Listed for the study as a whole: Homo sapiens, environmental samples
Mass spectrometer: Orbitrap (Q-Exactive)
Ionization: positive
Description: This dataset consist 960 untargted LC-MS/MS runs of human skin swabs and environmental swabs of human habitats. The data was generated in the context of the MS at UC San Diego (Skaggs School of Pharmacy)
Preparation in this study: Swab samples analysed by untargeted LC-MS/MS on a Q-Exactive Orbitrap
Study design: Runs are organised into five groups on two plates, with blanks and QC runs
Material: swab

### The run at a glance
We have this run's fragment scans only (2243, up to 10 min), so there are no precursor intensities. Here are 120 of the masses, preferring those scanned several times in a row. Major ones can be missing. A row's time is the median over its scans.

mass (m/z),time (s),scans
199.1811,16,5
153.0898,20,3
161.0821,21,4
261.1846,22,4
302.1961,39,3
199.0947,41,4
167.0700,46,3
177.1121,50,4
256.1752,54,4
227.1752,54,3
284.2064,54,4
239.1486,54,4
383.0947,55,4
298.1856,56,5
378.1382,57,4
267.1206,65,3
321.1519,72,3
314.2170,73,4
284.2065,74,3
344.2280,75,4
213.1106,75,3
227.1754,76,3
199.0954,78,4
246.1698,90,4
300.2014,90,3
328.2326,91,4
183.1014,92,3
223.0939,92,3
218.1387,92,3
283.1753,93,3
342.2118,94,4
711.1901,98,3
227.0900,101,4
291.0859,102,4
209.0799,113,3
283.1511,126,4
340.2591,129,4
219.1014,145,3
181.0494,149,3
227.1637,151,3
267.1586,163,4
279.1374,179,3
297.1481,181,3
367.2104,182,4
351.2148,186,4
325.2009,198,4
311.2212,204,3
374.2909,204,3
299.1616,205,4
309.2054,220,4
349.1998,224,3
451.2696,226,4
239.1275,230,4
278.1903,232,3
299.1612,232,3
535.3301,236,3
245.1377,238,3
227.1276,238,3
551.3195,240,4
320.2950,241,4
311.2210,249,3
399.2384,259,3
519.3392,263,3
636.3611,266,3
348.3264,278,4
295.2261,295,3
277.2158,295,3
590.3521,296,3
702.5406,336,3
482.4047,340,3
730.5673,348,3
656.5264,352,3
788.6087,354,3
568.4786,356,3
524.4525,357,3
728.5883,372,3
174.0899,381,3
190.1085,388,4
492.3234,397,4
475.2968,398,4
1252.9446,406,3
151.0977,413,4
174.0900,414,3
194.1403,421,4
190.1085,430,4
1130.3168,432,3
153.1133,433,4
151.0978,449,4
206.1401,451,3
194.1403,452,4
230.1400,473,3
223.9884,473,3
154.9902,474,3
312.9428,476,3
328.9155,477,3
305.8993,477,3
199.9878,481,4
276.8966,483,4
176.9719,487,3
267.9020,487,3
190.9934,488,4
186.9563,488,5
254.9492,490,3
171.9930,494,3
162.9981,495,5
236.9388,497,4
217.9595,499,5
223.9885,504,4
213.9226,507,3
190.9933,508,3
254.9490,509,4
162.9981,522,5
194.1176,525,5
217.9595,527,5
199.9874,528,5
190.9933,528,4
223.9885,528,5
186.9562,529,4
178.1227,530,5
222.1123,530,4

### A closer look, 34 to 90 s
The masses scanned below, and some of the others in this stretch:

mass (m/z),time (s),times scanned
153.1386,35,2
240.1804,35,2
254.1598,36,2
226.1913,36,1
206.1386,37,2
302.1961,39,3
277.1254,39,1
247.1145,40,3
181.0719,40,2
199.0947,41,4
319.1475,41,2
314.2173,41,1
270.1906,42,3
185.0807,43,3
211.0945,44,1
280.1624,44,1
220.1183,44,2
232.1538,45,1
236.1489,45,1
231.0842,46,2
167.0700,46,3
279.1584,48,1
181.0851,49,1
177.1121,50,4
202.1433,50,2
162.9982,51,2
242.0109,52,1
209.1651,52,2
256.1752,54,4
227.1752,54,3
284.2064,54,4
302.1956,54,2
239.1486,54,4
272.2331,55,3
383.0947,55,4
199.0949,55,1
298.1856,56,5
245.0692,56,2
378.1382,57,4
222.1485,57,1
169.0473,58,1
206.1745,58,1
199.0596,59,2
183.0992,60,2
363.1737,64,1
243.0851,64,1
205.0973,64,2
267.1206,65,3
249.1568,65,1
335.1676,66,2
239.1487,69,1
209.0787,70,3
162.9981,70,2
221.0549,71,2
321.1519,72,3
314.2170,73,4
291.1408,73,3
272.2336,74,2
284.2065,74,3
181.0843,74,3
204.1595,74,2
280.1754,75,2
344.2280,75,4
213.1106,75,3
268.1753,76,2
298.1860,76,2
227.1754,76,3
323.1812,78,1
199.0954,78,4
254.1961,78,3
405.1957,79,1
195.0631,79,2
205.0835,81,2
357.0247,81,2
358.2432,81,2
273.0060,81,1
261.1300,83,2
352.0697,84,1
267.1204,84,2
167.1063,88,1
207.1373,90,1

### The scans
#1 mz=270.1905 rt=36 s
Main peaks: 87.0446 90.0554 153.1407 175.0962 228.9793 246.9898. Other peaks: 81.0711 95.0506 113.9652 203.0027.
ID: Best ion formula, uncertain: C11H28NO6+. This scan alone may not settle the call.

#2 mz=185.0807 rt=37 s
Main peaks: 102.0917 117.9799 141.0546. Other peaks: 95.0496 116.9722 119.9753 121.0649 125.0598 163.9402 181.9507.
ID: Mass differences fit C2H4O2 to 125.0598, CH2O2 + H2O to 121.0649. Composition C9H13O4+; not identified further. This scan alone may not settle the call. Much of the strong signal is not assigned to this ion.

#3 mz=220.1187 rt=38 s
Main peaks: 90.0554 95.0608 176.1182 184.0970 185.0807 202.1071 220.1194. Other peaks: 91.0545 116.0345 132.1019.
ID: Mass differences fit 2 H2O to 184.0970. Best ion formula, uncertain: C9H18NO5+. This scan alone may not settle the call.
Chance of each structure for C9H17NO5 [M+H]+: pantothenic acid, CC(C)(CO)C(O)C(=O)NCCC(=O)O, p=27%; something else, p=73%

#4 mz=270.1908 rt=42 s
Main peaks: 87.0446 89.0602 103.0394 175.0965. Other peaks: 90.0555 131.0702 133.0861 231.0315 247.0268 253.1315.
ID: Ion C11H28NO6+, likely [M+NH4]+ of C11H24O6; structure open. This scan alone may not settle the call.

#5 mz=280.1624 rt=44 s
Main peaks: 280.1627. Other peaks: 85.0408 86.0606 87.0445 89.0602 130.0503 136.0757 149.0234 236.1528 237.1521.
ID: Small ions: 130.0503 C5H8NO3+, 89.0602 C4H9O2+, 87.0445 C4H7O2+, 86.0606 C4H8NO+. No confident formula. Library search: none.

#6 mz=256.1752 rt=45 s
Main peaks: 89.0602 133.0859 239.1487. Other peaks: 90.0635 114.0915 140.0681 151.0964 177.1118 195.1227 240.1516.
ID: Mass differences fit NH3 to 239.1487. Fragments: 239.1487 C10H23O6+, 177.1118 C8H17O4+, 151.0964 C6H15O4+, 89.0602 C4H9O2+. Likely pentaethylene glycol, OCCOCCOCCOCCOCCO (C10H22O6, [M+NH4]+).
Chance of each structure for C10H22O6 [M+NH4]+: pentaethylene glycol, OCCOCCOCCOCCOCCO, p=90%; something else, p=10%

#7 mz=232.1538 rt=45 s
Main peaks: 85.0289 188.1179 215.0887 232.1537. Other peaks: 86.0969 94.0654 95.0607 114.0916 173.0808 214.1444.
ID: Composition C11H22NO4+; not identified further.

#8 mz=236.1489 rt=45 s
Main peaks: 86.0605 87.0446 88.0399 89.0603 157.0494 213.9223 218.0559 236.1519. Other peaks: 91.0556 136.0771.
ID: Ion C10H22NO5+, likely [M+H]+ of C10H21NO5; structure open.

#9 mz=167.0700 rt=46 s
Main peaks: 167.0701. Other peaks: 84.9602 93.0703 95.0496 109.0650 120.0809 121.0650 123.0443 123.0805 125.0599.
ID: Mass differences fit C2H2O to 125.0599, CO2 to 123.0805, CH2O2 to 121.0650, C2H2O3 to 93.0703. Small ions: 125.0599 C7H9O2+, 123.0805 C8H11O+, 123.0443 C7H7O2+, 109.0650 C7H9O+, 95.0496 C6H7O+. No confident formula. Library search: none.

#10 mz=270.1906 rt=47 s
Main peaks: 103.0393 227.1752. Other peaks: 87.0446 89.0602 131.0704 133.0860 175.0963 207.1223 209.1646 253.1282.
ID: Best ion formula, uncertain: C11H28NO6+. Much of the strong signal is not assigned to this ion.

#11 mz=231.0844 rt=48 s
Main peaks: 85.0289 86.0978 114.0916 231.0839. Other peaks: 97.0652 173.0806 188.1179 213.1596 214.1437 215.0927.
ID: No confident formula. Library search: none.

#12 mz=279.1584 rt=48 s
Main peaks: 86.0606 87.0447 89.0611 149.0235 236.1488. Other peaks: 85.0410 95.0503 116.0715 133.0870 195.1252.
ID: Composition C16H23O4+; not identified further. This scan alone may not settle the call.

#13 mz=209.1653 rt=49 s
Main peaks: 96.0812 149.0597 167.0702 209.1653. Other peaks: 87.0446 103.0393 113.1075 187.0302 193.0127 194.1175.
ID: Best ion formula, uncertain: C12H21N2O+. This scan alone may not settle the call. Much of the strong signal is not assigned to this ion.

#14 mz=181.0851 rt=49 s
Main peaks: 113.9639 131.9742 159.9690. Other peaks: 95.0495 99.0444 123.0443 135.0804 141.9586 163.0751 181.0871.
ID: Mass differences fit H2O to 163.0751, CH2O2 to 135.0804. Best ion formula, uncertain: C10H13O3+. Much of the strong signal is not assigned to this ion.

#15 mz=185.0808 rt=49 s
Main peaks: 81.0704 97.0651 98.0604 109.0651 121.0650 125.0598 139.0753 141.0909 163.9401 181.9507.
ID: Mass differences fit CO2 to 141.0909, CH2O2 to 139.0753, C2H4O2 to 125.0598, CH2O2 + H2O to 121.0650. Ion C9H13O4+, likely [M+H]+ of C9H12O4; structure open.

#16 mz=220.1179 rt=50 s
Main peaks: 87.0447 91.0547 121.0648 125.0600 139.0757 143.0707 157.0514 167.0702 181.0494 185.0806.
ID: Ion C9H18NO5+, likely [M+NH4]+ of C9H14O5; structure open.

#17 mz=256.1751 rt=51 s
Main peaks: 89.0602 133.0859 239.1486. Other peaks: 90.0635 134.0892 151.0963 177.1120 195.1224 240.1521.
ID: Best structure, with high confidence: pentaethylene glycol, OCCOCCOCCOCCOCCO (C10H22O6, [M+NH4]+). Likely class: Organooxygen compounds.
Chance of each structure for C10H22O6 [M+NH4]+: pentaethylene glycol, OCCOCCOCCOCCOCCO, p=91%; something else, p=9%

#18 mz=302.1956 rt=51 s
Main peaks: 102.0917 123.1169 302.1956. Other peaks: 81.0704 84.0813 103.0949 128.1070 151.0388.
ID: Tentatively CC1(C)CC(OC(=O)CCC(=O)O)CC(C)(C)N1CCO (C15H27NO5, [M+H]+).
Chance of each structure for C15H27NO5 [M+H]+: CC1(C)CC(OC(=O)CCC(=O)O)CC(C)(C)N1CCO, p=66%; CC1(C)CC(O)CC(C)(C)N1CCOC(=O)CCC(=O)O, p=5%; CCON1C(C)(C)CC(OC(=O)CCC(=O)O)CC1(C)C, p=4%; CC(O)N1C(C)(C)CC(OC(=O)CCC(=O)O)CC1(C)C, p=3%; something else, p=22%

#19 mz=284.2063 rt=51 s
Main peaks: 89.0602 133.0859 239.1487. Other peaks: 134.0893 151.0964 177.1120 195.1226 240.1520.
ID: Mass differences fit C2H7N to 239.1487. Tentatively 3,6,9,12,15-Pentaoxaheptadecan-1-ol, CCOCCOCCOCCOCCOCCO (C12H26O6, [M+NH4]+).
Chance of each structure for C12H26O6 [M+NH4]+: 3,6,9,12,15-Pentaoxaheptadecan-1-ol, CCOCCOCCOCCOCCOCCO, p=55%; something else, p=45%

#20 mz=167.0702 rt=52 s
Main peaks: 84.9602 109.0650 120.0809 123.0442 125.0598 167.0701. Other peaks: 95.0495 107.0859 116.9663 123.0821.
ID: Elutes with scan 15, and together they fit one molecule, C9H12O4, as [M+H]+ there and [M+H-H2O]+ here. From this scan alone: Mass differences fit C2H2O to 125.0598. Small ions: 125.0598 C7H9O2+, 123.0442 C7H7O2+, 109.0650 C7H9O+, 107.0859 C8H11+, 95.0495 C6H7O+. No confident formula. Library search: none.

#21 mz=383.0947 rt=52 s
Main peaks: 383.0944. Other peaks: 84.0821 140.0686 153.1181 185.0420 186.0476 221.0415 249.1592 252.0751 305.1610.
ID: Mass differences fit C6H10O5 to 221.0415. [M+Na]+ of C15H20O10; probably Benzoic acid + 1O, 2MeO, O-Hex, COc1cc(C(=O)OC2OC(CO)C(O)C(O)C2O)cc(OC)c1O or a near isomer.
Chance of each structure for C15H20O10 [M+Na]+: Benzoic acid + 1O, 2MeO, O-Hex, COc1cc(C(=O)OC2OC(CO)C(O)C(O)C2O)cc(OC)c1O, p=13%; Glucosyringic acid, COc1cc(C(=O)O)cc(OC)c1OC1OC(CO)C(O)C(O)C1O, p=4%; something else, p=83%

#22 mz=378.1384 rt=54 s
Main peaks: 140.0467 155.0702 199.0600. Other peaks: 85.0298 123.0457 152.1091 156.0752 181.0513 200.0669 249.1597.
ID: Elutes with scan 21, and together they fit one molecule, C15H20O10, as [M+Na]+ there and [M+NH4]+ here. Going by this scan only: [M+NH4]+ of C15H20O10; probably Glucosyringic acid, COc1cc(C(=O)O)cc(OC)c1OC1OC(CO)C(O)C(O)C1O or a near isomer. This scan alone may not settle the call.
Chance of each structure for C15H20O10 [M+NH4]+: Glucosyringic acid, COc1cc(C(=O)O)cc(OC)c1OC1OC(CO)C(O)C(O)C1O, p=28%; Benzoic acid + 1O, 2MeO, O-Hex, COc1cc(C(=O)OC2OC(CO)C(O)C(O)C2O)cc(OC)c1O, p=14%; something else, p=58%

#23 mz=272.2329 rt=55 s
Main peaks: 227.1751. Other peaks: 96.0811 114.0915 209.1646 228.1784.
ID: Mass differences fit C2H7N to 227.1751. Small ions: 114.0915 C6H12NO+, 96.0811 C6H10N+. Ranked ion formulas (unconfirmed): C14H30N3O2+ 0.72. If right, neutral C14H29N3O2, [M+H]+. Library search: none.

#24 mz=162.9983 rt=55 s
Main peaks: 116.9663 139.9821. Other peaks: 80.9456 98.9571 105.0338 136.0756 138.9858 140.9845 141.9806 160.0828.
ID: Reads as inorganic or metal-containing ion.

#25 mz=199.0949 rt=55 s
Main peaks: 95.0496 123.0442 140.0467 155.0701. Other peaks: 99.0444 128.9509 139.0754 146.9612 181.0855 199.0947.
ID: Mass differences fit H2O to 181.0855. Small ions: 123.0442 C7H7O2+, 99.0444 C5H7O2+. No confident formula. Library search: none.

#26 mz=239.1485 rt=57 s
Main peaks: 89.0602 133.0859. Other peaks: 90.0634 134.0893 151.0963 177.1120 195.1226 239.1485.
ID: This mass peaks at the same time as that of scan 6, and together they fit one molecule, C10H22O6, as [M+NH4]+ there and [M+H]+ here. That would make the ion C10H23O6+.

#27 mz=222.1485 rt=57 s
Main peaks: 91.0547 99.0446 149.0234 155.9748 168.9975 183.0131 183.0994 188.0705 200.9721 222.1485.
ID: Peaks explained: 99.0446 C5H7O2+, 91.0547 C7H7+. Best ion formula, uncertain: C13H20NO2+. Much of the strong signal is not assigned to this ion.

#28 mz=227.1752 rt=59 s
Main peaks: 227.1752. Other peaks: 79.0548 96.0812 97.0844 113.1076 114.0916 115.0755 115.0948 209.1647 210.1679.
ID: Assigned ions: 209.1647 C12H21N2O+, 96.0812 C6H10N+. Composition C12H23N2O2+; not identified further.

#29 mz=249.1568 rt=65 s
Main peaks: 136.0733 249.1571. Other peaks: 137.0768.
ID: Composition C12H22N2NaO2+; not identified further.

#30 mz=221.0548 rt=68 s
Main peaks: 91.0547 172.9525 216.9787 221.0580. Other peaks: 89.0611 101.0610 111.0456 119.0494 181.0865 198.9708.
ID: Peaks explained: 181.0865 C10H13O3+, 119.0494 C8H7O+, 91.0547 C7H7+. Best ion formula, uncertain: C10H14KO3+.

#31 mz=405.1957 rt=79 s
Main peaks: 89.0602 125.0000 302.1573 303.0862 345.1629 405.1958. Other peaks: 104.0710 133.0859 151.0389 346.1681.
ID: Small ions: 104.0710 C4H10NO2+, 89.0602 C4H9O2+. No confident formula. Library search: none.

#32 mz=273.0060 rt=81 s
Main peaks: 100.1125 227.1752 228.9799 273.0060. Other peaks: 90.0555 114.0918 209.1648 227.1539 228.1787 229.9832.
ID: No confident formula. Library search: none.

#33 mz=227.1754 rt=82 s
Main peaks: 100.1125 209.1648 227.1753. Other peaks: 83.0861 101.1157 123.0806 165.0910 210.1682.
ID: Composition C12H23N2O2+; not identified further.

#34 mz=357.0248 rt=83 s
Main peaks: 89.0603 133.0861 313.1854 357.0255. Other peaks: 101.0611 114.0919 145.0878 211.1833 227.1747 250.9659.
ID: Best ion formula, uncertain: C12H14NaO9S+. This ion alone may not settle the call.

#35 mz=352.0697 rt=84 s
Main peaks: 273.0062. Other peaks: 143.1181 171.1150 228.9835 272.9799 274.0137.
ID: Ion C12H18NO9S+, likely [M+NH4]+ of C12H14O9S; structure open.
Chance of each structure for C12H14O9S [M+NH4]+: 3,5-bis(2-hydroxyethoxycarbonyl)benzenesulfonic acid, O=C(OCCO)c1cc(C(=O)OCCO)cc(S(=O)(=O)O)c1, p=24%; 3-[2-(2-hydroxyethoxy)ethoxycarbonyl]-5-sulfobenzoic acid, O=C(O)c1cc(C(=O)OCCOCCO)cc(S(=O)(=O)O)c1, p=22%; something else, p=54%

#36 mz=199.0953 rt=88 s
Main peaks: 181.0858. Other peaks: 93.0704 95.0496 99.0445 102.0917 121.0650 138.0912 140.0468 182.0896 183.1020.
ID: Fragment formulas: 181.0858 C10H13O3+, 121.0650 C8H9O+. Ion C10H15O4+, likely [M+H]+ of C10H14O4; structure open.

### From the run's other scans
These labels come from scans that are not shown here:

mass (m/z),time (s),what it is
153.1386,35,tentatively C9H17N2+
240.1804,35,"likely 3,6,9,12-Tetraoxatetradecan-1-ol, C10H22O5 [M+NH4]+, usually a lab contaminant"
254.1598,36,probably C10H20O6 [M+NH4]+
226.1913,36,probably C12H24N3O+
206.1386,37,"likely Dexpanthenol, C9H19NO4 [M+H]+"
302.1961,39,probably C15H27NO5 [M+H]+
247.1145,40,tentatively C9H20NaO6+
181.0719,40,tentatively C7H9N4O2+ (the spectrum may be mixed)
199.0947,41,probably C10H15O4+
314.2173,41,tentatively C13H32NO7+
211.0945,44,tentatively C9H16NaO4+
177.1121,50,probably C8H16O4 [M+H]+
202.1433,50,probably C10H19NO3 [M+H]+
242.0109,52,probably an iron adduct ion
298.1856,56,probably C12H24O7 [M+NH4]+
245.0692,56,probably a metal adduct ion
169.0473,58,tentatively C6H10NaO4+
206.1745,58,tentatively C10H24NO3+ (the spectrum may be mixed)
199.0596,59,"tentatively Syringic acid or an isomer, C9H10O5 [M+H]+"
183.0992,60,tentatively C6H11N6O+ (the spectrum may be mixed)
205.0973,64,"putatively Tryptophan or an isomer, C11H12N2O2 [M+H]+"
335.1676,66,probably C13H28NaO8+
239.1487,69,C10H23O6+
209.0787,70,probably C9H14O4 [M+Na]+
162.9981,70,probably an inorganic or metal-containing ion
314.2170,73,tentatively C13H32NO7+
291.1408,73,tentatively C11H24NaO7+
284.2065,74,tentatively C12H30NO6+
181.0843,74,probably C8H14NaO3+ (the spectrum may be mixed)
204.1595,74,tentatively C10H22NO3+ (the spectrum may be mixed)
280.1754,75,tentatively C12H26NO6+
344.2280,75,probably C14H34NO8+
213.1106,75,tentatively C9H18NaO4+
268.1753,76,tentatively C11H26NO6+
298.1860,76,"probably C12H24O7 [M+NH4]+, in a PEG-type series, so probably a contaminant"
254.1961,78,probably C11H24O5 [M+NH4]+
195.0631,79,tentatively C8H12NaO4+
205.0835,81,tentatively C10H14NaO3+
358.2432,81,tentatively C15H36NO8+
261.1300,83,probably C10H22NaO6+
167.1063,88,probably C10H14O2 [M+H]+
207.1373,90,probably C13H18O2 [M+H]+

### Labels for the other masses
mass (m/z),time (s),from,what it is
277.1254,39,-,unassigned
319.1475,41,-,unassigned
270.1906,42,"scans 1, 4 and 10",probably C11H24O6 [M+NH4]+
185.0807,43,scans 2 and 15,probably C9H12O4 [M+H]+
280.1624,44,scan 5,unassigned
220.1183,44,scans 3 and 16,probably C9H14O5 [M+NH4]+
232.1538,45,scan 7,C11H22NO4+
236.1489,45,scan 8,probably C10H21NO5 [M+H]+
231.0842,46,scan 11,unassigned
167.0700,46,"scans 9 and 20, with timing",probably [M+H-H2O]+ of the molecule that gives 185.0807 (C9H12O4)
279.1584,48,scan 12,probably C16H23O4+
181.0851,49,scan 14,tentatively C10H13O3+ (the spectrum may be mixed)
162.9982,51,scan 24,probably an inorganic or metal-containing ion
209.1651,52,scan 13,tentatively C12H21N2O+ (the spectrum may be mixed)
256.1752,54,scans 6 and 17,"likely pentaethylene glycol, C10H22O6 [M+NH4]+, usually a lab contaminant"
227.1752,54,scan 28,C12H23N2O2+
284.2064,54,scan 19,"tentatively 3,6,9,12,15-Pentaoxaheptadecan-1-ol, C12H26O6 [M+NH4]+, usually a lab contaminant"
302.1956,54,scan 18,"tentatively CC1(C)CC(OC(=O)CCC(=O)O)CC(C)(C)N1CCO, C15H27NO5 [M+H]+, usually a lab contaminant"
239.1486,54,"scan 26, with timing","probably [M+H]+ of the molecule that gives 256.1752 (likely pentaethylene glycol), usually a lab contaminant"
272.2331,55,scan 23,unassigned
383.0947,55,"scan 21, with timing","likely Benzoic acid + 1O, 2MeO, O-Hex or an isomer, C15H20O10 [M+Na]+, though it may just be [M+Na]+ of the molecule that gives 378.1382 (likely Glucosyringic acid or an isomer)"
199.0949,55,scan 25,unassigned
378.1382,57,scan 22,"likely Glucosyringic acid or an isomer, C15H20O10 [M+NH4]+"
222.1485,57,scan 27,tentatively C13H20NO2+ (the spectrum may be mixed)
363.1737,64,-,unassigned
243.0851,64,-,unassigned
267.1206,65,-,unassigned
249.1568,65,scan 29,C12H22N2NaO2+
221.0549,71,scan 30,tentatively C10H14KO3+
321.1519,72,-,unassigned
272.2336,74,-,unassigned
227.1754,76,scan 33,C12H23N2O2+
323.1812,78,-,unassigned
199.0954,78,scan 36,probably C10H14O4 [M+H]+
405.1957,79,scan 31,unassigned
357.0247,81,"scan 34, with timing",probably [M+Na]+ of the molecule that gives 352.0697 (C12H14O9S)
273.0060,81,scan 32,unassigned
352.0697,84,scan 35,probably C12H14O9S [M+NH4]+
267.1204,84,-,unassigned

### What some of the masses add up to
- At 43 s, 2 masses probably come from one molecule, C9H12O4: 185.0807 [M+H]+ and 167.0700 [M+H-H2O]+.
- At 54 s, 2 masses probably come from one molecule, likely pentaethylene glycol (C10H22O6), usually a lab contaminant: 256.1752 [M+NH4]+ and 239.1486 [M+H]+.
- At 84 s, 2 masses probably come from one molecule, C12H14O9S: 352.0697 [M+NH4]+ and 357.0247 [M+Na]+.